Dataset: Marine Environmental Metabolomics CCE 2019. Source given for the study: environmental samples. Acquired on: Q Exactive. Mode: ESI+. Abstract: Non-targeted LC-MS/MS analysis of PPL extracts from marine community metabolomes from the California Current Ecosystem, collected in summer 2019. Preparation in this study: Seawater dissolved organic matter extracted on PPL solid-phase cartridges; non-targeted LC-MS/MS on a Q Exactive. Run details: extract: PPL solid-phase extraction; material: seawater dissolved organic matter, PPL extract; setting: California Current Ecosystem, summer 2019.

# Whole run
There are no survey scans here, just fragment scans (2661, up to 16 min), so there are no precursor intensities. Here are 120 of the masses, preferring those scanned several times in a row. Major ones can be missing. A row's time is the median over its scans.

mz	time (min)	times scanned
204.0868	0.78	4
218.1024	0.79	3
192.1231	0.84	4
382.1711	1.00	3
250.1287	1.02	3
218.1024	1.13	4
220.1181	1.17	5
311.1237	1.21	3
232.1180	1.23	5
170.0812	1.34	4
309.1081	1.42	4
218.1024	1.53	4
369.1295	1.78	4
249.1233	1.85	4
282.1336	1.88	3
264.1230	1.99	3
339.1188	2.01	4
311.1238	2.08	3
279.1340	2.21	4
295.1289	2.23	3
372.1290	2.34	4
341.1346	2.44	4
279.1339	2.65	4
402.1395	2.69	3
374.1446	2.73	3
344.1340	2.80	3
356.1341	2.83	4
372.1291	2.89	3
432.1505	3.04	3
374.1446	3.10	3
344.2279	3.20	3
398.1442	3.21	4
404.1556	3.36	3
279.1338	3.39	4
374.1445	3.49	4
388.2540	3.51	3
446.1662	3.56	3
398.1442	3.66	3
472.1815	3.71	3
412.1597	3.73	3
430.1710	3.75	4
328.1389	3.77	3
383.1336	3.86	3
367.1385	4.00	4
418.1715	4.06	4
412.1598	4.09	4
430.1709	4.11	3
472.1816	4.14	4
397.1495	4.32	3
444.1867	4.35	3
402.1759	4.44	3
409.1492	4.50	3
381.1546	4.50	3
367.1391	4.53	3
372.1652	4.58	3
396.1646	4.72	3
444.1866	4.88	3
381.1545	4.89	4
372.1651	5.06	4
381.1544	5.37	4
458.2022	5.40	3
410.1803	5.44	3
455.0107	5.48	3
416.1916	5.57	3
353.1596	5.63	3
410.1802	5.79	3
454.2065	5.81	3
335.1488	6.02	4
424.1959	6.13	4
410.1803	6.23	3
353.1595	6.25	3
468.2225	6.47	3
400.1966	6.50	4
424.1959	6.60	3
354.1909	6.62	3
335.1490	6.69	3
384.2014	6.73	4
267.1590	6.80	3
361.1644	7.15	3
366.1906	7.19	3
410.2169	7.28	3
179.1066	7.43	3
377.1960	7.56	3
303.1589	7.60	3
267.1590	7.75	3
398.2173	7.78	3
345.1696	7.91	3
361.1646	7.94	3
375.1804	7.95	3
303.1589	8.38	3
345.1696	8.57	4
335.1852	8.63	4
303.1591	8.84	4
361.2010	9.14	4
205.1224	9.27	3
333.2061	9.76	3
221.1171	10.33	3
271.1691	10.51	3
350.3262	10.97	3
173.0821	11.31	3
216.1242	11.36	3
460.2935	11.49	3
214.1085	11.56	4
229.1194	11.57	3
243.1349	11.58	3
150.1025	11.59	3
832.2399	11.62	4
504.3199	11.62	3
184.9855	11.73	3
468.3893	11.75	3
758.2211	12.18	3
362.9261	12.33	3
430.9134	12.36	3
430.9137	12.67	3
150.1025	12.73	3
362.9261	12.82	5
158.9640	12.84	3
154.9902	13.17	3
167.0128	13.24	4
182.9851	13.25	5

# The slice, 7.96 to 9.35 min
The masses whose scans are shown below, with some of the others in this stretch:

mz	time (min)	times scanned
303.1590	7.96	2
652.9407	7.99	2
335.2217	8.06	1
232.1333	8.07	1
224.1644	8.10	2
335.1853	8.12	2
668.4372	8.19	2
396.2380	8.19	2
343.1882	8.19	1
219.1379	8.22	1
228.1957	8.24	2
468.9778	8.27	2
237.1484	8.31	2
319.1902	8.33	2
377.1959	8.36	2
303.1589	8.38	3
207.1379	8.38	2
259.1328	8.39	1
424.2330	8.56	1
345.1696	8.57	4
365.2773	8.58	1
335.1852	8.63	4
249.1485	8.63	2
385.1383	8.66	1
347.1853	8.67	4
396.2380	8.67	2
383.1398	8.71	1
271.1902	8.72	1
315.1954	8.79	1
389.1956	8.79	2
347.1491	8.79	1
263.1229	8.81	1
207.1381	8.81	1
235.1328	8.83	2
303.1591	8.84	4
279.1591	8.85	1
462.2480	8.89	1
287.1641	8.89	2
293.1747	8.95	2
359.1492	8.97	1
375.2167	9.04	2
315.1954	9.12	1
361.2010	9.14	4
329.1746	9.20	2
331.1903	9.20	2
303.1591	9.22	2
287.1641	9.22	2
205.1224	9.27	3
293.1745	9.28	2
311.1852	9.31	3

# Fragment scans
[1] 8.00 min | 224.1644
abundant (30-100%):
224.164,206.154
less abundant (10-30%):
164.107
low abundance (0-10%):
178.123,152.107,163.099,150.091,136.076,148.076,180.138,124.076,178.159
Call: C13H22NO2+; most likely C13H21NO2 as [M+H]+. No structure assigned.
Peaks: 224.164 = C13H22NO2+ (precursor); 206.154 = C13H20NO+ (H2O lost); 178.123 = C11H16NO+ (C2H6O lost); 164.107 = C10H14NO+ (C3H8O lost); 152.107 = C9H14NO+ (C4H8O lost); 150.091 = C9H12NO+ (C4H10O lost)

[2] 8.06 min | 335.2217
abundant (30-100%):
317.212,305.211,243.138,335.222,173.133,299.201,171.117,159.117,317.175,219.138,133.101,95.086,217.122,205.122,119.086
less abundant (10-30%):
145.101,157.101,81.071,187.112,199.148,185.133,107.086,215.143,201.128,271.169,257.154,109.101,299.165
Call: The ion is C20H31O4+.
Peaks: 335.222 = C20H31O4+ (precursor); 317.212 = C20H29O3+ (H2O lost); 305.211 = C19H29O3+ (CH2O lost); 299.201 = C20H27O2+ (2 H2O lost); 271.169 = C18H23O2+; 257.154 = C17H21O2+; 219.138 = C14H19O2+ (C6H12O2 lost); 217.122 = C14H17O2+ (C6H14O2 lost); 215.143 = C15H19O+ (C5H12O3 lost); 205.122 = C13H17O2+ (C7H14O2 lost); 201.128 = C14H17O+ (C6H14O3 lost); 199.148 = C15H19+ (C5H12O4 lost); 187.112 = C13H15O+ (C7H16O3 lost); 185.133 = C14H17+ (C6H14O4 lost); 173.133 = C13H17+ (C7H14O4 lost); 171.117 = C13H15+ (C7H16O4 lost); 119.086 = C9H11+; 109.101 = C8H13+; 107.086 = C8H11+; 95.086 = C7H11+; 81.071 = C6H9+

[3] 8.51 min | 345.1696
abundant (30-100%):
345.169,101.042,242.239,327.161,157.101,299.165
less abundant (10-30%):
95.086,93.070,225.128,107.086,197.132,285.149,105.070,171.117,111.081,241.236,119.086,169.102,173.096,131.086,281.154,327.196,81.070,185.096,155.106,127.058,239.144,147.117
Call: The ion is C20H25O5+. This scan alone may not settle the call.
Peaks: 345.169 = C20H25O5+ (precursor); 327.161 = C20H23O4+ (H2O lost); 299.165 = C19H23O3+ (CH2O2 lost); 285.149 = C18H21O3+ (C2H4O2 lost); 281.154 = C19H21O2+ (CH2O2 + H2O lost); 239.144 = C17H19O+ (C3H6O4 lost); 225.128 = C16H17O+ (C4H8O4 lost); 197.132 = C15H17+ (C5H8O5 lost); 185.096 = C13H13O+ (C7H12O4 lost); 171.117 = C13H15+ (C7H10O5 lost); 169.102 = C13H13+ (C7H12O5 lost); 155.106 = C9H15O2+ (C11H10O3 lost); 147.117 = C11H15+ (C9H10O5 lost); 131.086 = C10H11+; 119.086 = C9H11+; 111.081 = C7H11O+; 107.086 = C8H11+; 105.070 = C8H9+; 95.086 = C7H11+; 93.070 = C7H9+; 81.070 = C6H9+

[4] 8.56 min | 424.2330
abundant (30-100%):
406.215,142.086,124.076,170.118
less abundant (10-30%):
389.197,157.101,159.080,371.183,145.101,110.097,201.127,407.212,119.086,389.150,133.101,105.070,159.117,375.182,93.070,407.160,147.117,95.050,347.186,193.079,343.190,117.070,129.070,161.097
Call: Tentative composition C22H34NO7+.
Peaks: 389.197 = C22H29O6+ (H2O + NH3 lost); 347.186 = C20H27O5+ (C2H7NO2 lost); 343.190 = C21H27O4+; 201.127 = C14H17O+; 170.118 = C9H16NO2+; 159.080 = C11H11O+; 147.117 = C11H15+; 129.070 = C10H9+; 119.086 = C9H11+; 117.070 = C9H9+; 105.070 = C8H9+; 95.050 = C6H7O+; 93.070 = C7H9+

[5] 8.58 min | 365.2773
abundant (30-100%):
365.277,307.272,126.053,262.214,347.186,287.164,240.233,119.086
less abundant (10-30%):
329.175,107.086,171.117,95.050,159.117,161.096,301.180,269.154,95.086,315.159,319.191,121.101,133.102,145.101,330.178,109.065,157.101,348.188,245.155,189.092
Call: [M+Na]+ of C19H38N2O3; probably Lauramidopropyl betaine, CCCCCCCCCCCC(=O)NCCC[N+](C)(C)CC(=O)[O-] or a near isomer.
Peaks: 365.277 = C19H38N2NaO3+ (precursor); 307.272 = C17H36N2NaO+ (C2H2O2 lost); 262.214 = C15H29NNaO+ (C4H9NO2 lost); 240.233 = C15H30NO+ (C4H8NNaO2 lost); 171.117 = C13H15+; 126.053 = C4H9NNaO2+; 119.086 = C9H11+; 109.065 = C7H9O+; 107.086 = C8H11+; 95.086 = C7H11+; 95.050 = C6H7O+

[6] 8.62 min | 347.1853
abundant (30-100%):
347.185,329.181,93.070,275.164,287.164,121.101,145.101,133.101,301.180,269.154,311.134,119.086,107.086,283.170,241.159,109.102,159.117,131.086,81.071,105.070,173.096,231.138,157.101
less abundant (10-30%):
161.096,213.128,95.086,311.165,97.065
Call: The ion is C20H27O5+.
Peaks: 347.185 = C20H27O5+ (precursor); 311.165 = C20H23O3+ (2 H2O lost); 301.180 = C19H25O3+ (CH2O2 lost); 287.164 = C18H23O3+ (C2H4O2 lost); 283.170 = C19H23O2+ (CH2O2 + H2O lost); 269.154 = C18H21O2+ (C2H6O3 lost); 241.159 = C17H21O+ (C3H6O4 lost); 231.138 = C15H19O2+ (C5H8O3 lost); 213.128 = C15H17O+ (C5H10O4 lost); 131.086 = C10H11+; 119.086 = C9H11+; 109.102 = C8H13+; 107.086 = C8H11+; 105.070 = C8H9+; 97.065 = C6H9O+; 95.086 = C7H11+; 93.070 = C7H9+; 81.071 = C6H9+

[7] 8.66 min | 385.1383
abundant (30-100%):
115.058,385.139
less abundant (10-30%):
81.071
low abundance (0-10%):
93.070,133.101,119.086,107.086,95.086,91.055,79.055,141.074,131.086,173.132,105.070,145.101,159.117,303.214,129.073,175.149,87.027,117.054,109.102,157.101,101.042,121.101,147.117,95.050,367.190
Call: By mass alone: 131.086 C10H11+, 119.086 C9H11+, 107.086 C8H11+, 105.070 C8H9+, 95.086 C7H11+, 93.070 C7H9+, 91.055 C7H7+, 81.071 C6H9+, 79.055 C6H7+. Ranked ion formulas (unconfirmed): C23H26ClOS+ 0.12. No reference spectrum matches.

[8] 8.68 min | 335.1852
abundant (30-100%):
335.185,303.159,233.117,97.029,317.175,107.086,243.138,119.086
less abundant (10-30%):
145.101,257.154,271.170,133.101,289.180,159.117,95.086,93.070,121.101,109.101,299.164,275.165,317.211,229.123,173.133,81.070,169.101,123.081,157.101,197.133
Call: The ion is C19H27O5+.
Peaks: 335.185 = C19H27O5+ (precursor); 317.175 = C19H25O4+ (H2O lost); 299.164 = C19H23O3+ (2 H2O lost); 289.180 = C18H25O3+ (CH2O2 lost); 275.165 = C17H23O3+ (C2H4O2 lost); 271.170 = C18H23O2+ (CH2O2 + H2O lost); 257.154 = C17H21O2+ (C2H6O3 lost); 243.138 = C16H19O2+ (C3H8O3 lost); 233.117 = C14H17O3+ (C5H10O2 lost); 229.123 = C15H17O2+ (C4H10O3 lost); 197.133 = C15H17+ (C4H10O5 lost); 173.133 = C13H17+ (C6H10O5 lost); 169.101 = C13H13+ (C6H14O5 lost); 123.081 = C8H11O+; 119.086 = C9H11+; 109.101 = C8H13+; 107.086 = C8H11+; 97.029 = C5H5O2+; 95.086 = C7H11+; 93.070 = C7H9+; 81.070 = C6H9+

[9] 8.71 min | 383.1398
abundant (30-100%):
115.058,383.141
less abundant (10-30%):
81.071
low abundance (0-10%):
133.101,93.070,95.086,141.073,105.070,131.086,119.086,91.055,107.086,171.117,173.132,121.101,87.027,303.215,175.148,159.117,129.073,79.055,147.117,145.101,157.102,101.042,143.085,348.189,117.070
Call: By mass alone: 173.132 C13H17+, 171.117 C13H15+, 131.086 C10H11+, 119.086 C9H11+, 107.086 C8H11+, 105.070 C8H9+, 95.086 C7H11+, 93.070 C7H9+, 91.055 C7H7+, 81.071 C6H9+, 79.055 C6H7+. Formula: undetermined. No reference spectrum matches.

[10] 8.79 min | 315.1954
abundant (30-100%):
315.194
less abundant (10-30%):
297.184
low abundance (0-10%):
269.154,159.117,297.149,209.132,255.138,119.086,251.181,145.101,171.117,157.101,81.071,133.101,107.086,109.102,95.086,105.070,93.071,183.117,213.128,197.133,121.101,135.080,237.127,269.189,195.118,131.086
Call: The ion is C20H27O3+.
Peaks: 315.194 = C20H27O3+ (precursor); 269.154 = C18H21O2+ (C2H6O lost); 255.138 = C17H19O2+ (C3H8O lost); 251.181 = C19H23+ (CH2O2 + H2O lost); 213.128 = C15H17O+ (C5H10O2 lost); 209.132 = C16H17+ (C4H10O3 lost); 197.133 = C15H17+ (C5H10O3 lost); 195.118 = C15H15+ (C5H12O3 lost); 183.117 = C14H15+ (C6H12O3 lost); 171.117 = C13H15+ (C7H12O3 lost); 135.080 = C9H11O+ (C11H16O2 lost); 131.086 = C10H11+ (C10H16O3 lost); 119.086 = C9H11+ (C11H16O3 lost); 109.102 = C8H13+; 107.086 = C8H11+; 105.070 = C8H9+; 95.086 = C7H11+; 93.071 = C7H9+; 81.071 = C6H9+

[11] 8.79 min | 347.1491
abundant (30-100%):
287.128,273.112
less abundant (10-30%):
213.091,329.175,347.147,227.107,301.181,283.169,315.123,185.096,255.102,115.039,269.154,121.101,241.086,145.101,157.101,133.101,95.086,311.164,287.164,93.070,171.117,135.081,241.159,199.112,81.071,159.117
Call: Tentative composition C19H23O6+. This scan alone may not settle the call.
Peaks: 347.147 = C19H23O6+ (precursor); 315.123 = C18H19O5+ (CH4O lost); 287.128 = C17H19O4+ (C2H4O2 lost); 273.112 = C16H17O4+ (C3H6O2 lost); 269.154 = C18H21O2+ (CH2O4 lost); 255.102 = C16H15O3+ (C3H8O3 lost); 241.159 = C17H21O+ (C2H2O5 lost); 241.086 = C15H13O3+ (C4H10O3 lost); 227.107 = C15H15O2+ (C4H8O4 lost); 213.091 = C14H13O2+ (C5H10O4 lost); 199.112 = C14H15O+ (C5H8O5 lost); 185.096 = C13H13O+ (C6H10O5 lost); 171.117 = C13H15+ (C6H8O6 lost); 135.081 = C9H11O+; 115.039 = C5H7O3+; 95.086 = C7H11+; 93.070 = C7H9+; 81.071 = C6H9+

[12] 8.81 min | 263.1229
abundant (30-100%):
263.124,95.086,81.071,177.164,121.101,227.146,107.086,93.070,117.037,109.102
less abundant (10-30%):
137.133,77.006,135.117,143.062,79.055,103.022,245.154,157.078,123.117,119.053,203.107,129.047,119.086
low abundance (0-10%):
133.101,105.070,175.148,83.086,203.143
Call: Tentative composition C13H24ClOS+.
Peaks: 263.124 = C13H24ClOS+ (precursor); 227.146 = C13H23OS+ (HCl lost); 177.164 = C13H21+; 175.148 = C13H19+; 157.078 = C9H14Cl+ (C4H10OS lost); 143.062 = C8H12Cl+ (C5H12OS lost); 137.133 = C10H17+ (C3H7ClOS lost); 135.117 = C10H15+; 129.047 = C7H10Cl+ (C6H14OS lost); 123.117 = C9H15+ (C4H9ClOS lost); 119.086 = C9H11+; 119.053 = C5H11OS+ (C8H13Cl lost); 117.037 = C5H9OS+ (C8H15Cl lost); 109.102 = C8H13+ (C5H11ClOS lost); 107.086 = C8H11+; 105.070 = C8H9+; 103.022 = C4H7OS+ (C9H17Cl lost); 95.086 = C7H11+ (C6H13ClOS lost); 93.070 = C7H9+; 83.086 = C6H11+ (C7H13ClOS lost); 81.071 = C6H9+ (C7H15ClOS lost); 79.055 = C6H7+; 77.006 = C2H5OS+ (C11H19Cl lost)

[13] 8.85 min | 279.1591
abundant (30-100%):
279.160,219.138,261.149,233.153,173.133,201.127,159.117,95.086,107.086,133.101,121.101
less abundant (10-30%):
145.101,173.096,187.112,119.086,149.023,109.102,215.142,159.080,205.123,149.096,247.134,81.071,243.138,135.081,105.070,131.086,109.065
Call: C16H23O4+; most likely C16H22O4 as [M+H]+. No structure assigned.
Peaks: 279.160 = C16H23O4+ (precursor); 261.149 = C16H21O3+ (H2O lost); 247.134 = C15H19O3+ (CH4O lost); 243.138 = C16H19O2+ (2 H2O lost); 233.153 = C15H21O2+ (CH2O2 lost); 219.138 = C14H19O2+ (C2H4O2 lost); 205.123 = C13H17O2+ (C3H6O2 lost); 201.127 = C14H17O+ (C2H6O3 lost); 187.112 = C13H15O+ (C3H8O3 lost); 173.133 = C13H17+ (C3H6O4 lost); 159.080 = C11H11O+ (C5H12O3 lost); 149.096 = C10H13O+ (C6H10O3 lost); 149.023 = C8H5O3+ (C8H18O lost); 135.081 = C9H11O+ (C7H12O3 lost); 131.086 = C10H11+ (C6H12O4 lost); 119.086 = C9H11+ (C7H12O4 lost); 109.102 = C8H13+ (C8H10O4 lost); 109.065 = C7H9O+ (C9H14O3 lost); 107.086 = C8H11+ (C8H12O4 lost); 105.070 = C8H9+ (C8H14O4 lost); 95.086 = C7H11+ (C9H12O4 lost); 81.071 = C6H9+ (C10H14O4 lost)

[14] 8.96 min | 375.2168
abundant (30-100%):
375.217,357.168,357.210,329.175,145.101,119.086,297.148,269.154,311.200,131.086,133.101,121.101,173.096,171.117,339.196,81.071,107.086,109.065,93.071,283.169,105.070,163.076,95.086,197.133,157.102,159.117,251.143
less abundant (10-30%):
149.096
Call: The ion is C22H31O5+. This scan alone may not settle the call.
Peaks: 375.217 = C22H31O5+ (precursor); 339.196 = C22H27O3+ (2 H2O lost); 329.175 = C20H25O4+ (C2H6O lost); 311.200 = C21H27O2+ (CH2O2 + H2O lost); 297.148 = C19H21O3+; 283.169 = C19H23O2+ (C3H8O3 lost); 269.154 = C18H21O2+ (C4H10O3 lost); 197.133 = C15H17+ (C7H14O5 lost); 171.117 = C13H15+; 163.076 = C10H11O2+; 149.096 = C10H13O+; 131.086 = C10H11+; 119.086 = C9H11+; 109.065 = C7H9O+; 107.086 = C8H11+; 105.070 = C8H9+; 95.086 = C7H11+; 93.071 = C7H9+; 81.071 = C6H9+

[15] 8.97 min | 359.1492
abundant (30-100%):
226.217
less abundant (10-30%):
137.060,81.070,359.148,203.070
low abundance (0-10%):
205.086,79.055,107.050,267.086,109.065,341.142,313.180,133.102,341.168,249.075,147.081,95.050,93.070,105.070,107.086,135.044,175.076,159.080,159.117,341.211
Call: The ion is C20H23O6+. Some main peaks are unassigned, so the spectrum may be mixed.

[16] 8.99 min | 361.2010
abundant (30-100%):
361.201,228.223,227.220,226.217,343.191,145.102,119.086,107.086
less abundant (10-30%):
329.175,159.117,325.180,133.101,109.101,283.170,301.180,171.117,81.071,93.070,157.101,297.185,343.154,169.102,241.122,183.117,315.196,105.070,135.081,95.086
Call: The ion is C21H29O5+.
Peaks: 361.201 = C21H29O5+ (precursor); 343.191 = C21H27O4+ (H2O lost); 329.175 = C20H25O4+ (CH4O lost); 325.180 = C21H25O3+ (2 H2O lost); 315.196 = C20H27O3+ (CH2O2 lost); 301.180 = C19H25O3+ (C2H4O2 lost); 297.185 = C20H25O2+ (CH2O2 + H2O lost); 283.170 = C19H23O2+ (C2H6O3 lost); 241.122 = C16H17O2+ (C5H12O3 lost); 183.117 = C14H15+ (C7H14O5 lost); 171.117 = C13H15+ (C8H14O5 lost); 169.102 = C13H13+ (C8H16O5 lost); 135.081 = C9H11O+; 119.086 = C9H11+; 109.101 = C8H13+; 107.086 = C8H11+; 105.070 = C8H9+; 95.086 = C7H11+; 93.070 = C7H9+; 81.071 = C6H9+

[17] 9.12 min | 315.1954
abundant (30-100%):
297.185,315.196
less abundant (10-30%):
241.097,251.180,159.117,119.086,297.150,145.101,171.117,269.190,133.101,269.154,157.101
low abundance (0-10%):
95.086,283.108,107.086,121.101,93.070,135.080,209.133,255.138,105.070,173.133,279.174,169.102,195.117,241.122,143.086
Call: The ion is C20H27O3+.

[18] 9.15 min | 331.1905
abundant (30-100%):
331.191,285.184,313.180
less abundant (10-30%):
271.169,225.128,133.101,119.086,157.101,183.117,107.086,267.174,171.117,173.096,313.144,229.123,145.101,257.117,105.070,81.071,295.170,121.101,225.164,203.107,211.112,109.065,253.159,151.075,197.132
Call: The ion is C20H27O4+.
Peaks: 331.191 = C20H27O4+ (precursor); 313.180 = C20H25O3+ (H2O lost); 295.170 = C20H23O2+ (2 H2O lost); 253.159 = C18H21O+ (C2H6O3 lost); 229.123 = C15H17O2+ (C5H10O2 lost); 225.164 = C17H21+ (C3H6O4 lost); 225.128 = C16H17O+ (C4H10O3 lost); 211.112 = C15H15O+ (C5H12O3 lost); 203.107 = C13H15O2+ (C7H12O2 lost); 197.132 = C15H17+ (C5H10O4 lost); 183.117 = C14H15+ (C6H12O4 lost); 171.117 = C13H15+ (C7H12O4 lost); 151.075 = C9H11O2+ (C11H16O2 lost); 119.086 = C9H11+; 109.065 = C7H9O+; 107.086 = C8H11+; 105.070 = C8H9+; 81.071 = C6H9+

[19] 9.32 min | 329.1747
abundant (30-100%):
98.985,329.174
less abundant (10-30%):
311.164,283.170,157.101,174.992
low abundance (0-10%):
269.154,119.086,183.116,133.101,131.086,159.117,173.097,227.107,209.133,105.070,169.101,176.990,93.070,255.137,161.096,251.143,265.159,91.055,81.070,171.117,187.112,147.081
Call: The ion is C20H25O4+. Some main peaks are unassigned, so the spectrum may be mixed.

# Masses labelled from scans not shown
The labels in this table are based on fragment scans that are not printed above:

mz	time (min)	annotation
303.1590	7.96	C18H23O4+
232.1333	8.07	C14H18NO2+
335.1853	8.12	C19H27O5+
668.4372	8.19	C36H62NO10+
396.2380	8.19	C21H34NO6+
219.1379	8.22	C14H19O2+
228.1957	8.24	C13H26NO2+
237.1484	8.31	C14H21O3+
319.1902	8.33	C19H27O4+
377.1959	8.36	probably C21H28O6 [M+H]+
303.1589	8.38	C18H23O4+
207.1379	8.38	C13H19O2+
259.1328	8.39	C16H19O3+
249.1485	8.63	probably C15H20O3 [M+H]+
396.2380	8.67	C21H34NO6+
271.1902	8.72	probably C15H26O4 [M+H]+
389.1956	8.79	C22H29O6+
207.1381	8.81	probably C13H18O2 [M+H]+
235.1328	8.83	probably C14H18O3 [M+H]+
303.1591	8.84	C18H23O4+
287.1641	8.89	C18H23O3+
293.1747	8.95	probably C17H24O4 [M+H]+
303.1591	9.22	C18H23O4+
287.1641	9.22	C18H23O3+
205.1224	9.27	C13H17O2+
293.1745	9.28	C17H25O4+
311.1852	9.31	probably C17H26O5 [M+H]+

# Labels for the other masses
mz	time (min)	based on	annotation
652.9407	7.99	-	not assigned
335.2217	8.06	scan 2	C20H31O4+
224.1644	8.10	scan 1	probably C13H21NO2 [M+H]+
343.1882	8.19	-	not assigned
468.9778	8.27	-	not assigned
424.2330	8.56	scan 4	tentatively C22H34NO7+
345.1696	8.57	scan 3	probably C20H25O5+
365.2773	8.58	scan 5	likely Lauramidopropyl betaine or an isomer, C19H38N2O3 [M+Na]+, usually a lab contaminant
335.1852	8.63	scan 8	C19H27O5+
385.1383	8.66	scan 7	not assigned
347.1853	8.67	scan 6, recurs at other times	C20H27O5+ (perhaps background, or a peak's tail)
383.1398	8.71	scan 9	not assigned
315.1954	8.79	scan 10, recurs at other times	C20H27O3+ (perhaps background, or a peak's tail)
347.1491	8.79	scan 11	tentatively C19H23O6+
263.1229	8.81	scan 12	tentatively C13H24ClOS+
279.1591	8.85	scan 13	probably C16H22O4 [M+H]+
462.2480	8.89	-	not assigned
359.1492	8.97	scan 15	probably C20H23O6+ (the spectrum may be mixed)
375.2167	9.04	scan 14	probably C22H31O5+
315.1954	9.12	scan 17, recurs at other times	probably C20H27O3+ (perhaps background, or a peak's tail)
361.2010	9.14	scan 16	C21H29O5+
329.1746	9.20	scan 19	probably C20H25O4+ (the spectrum may be mixed)
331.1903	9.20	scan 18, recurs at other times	C20H27O4+ (perhaps background, or a peak's tail)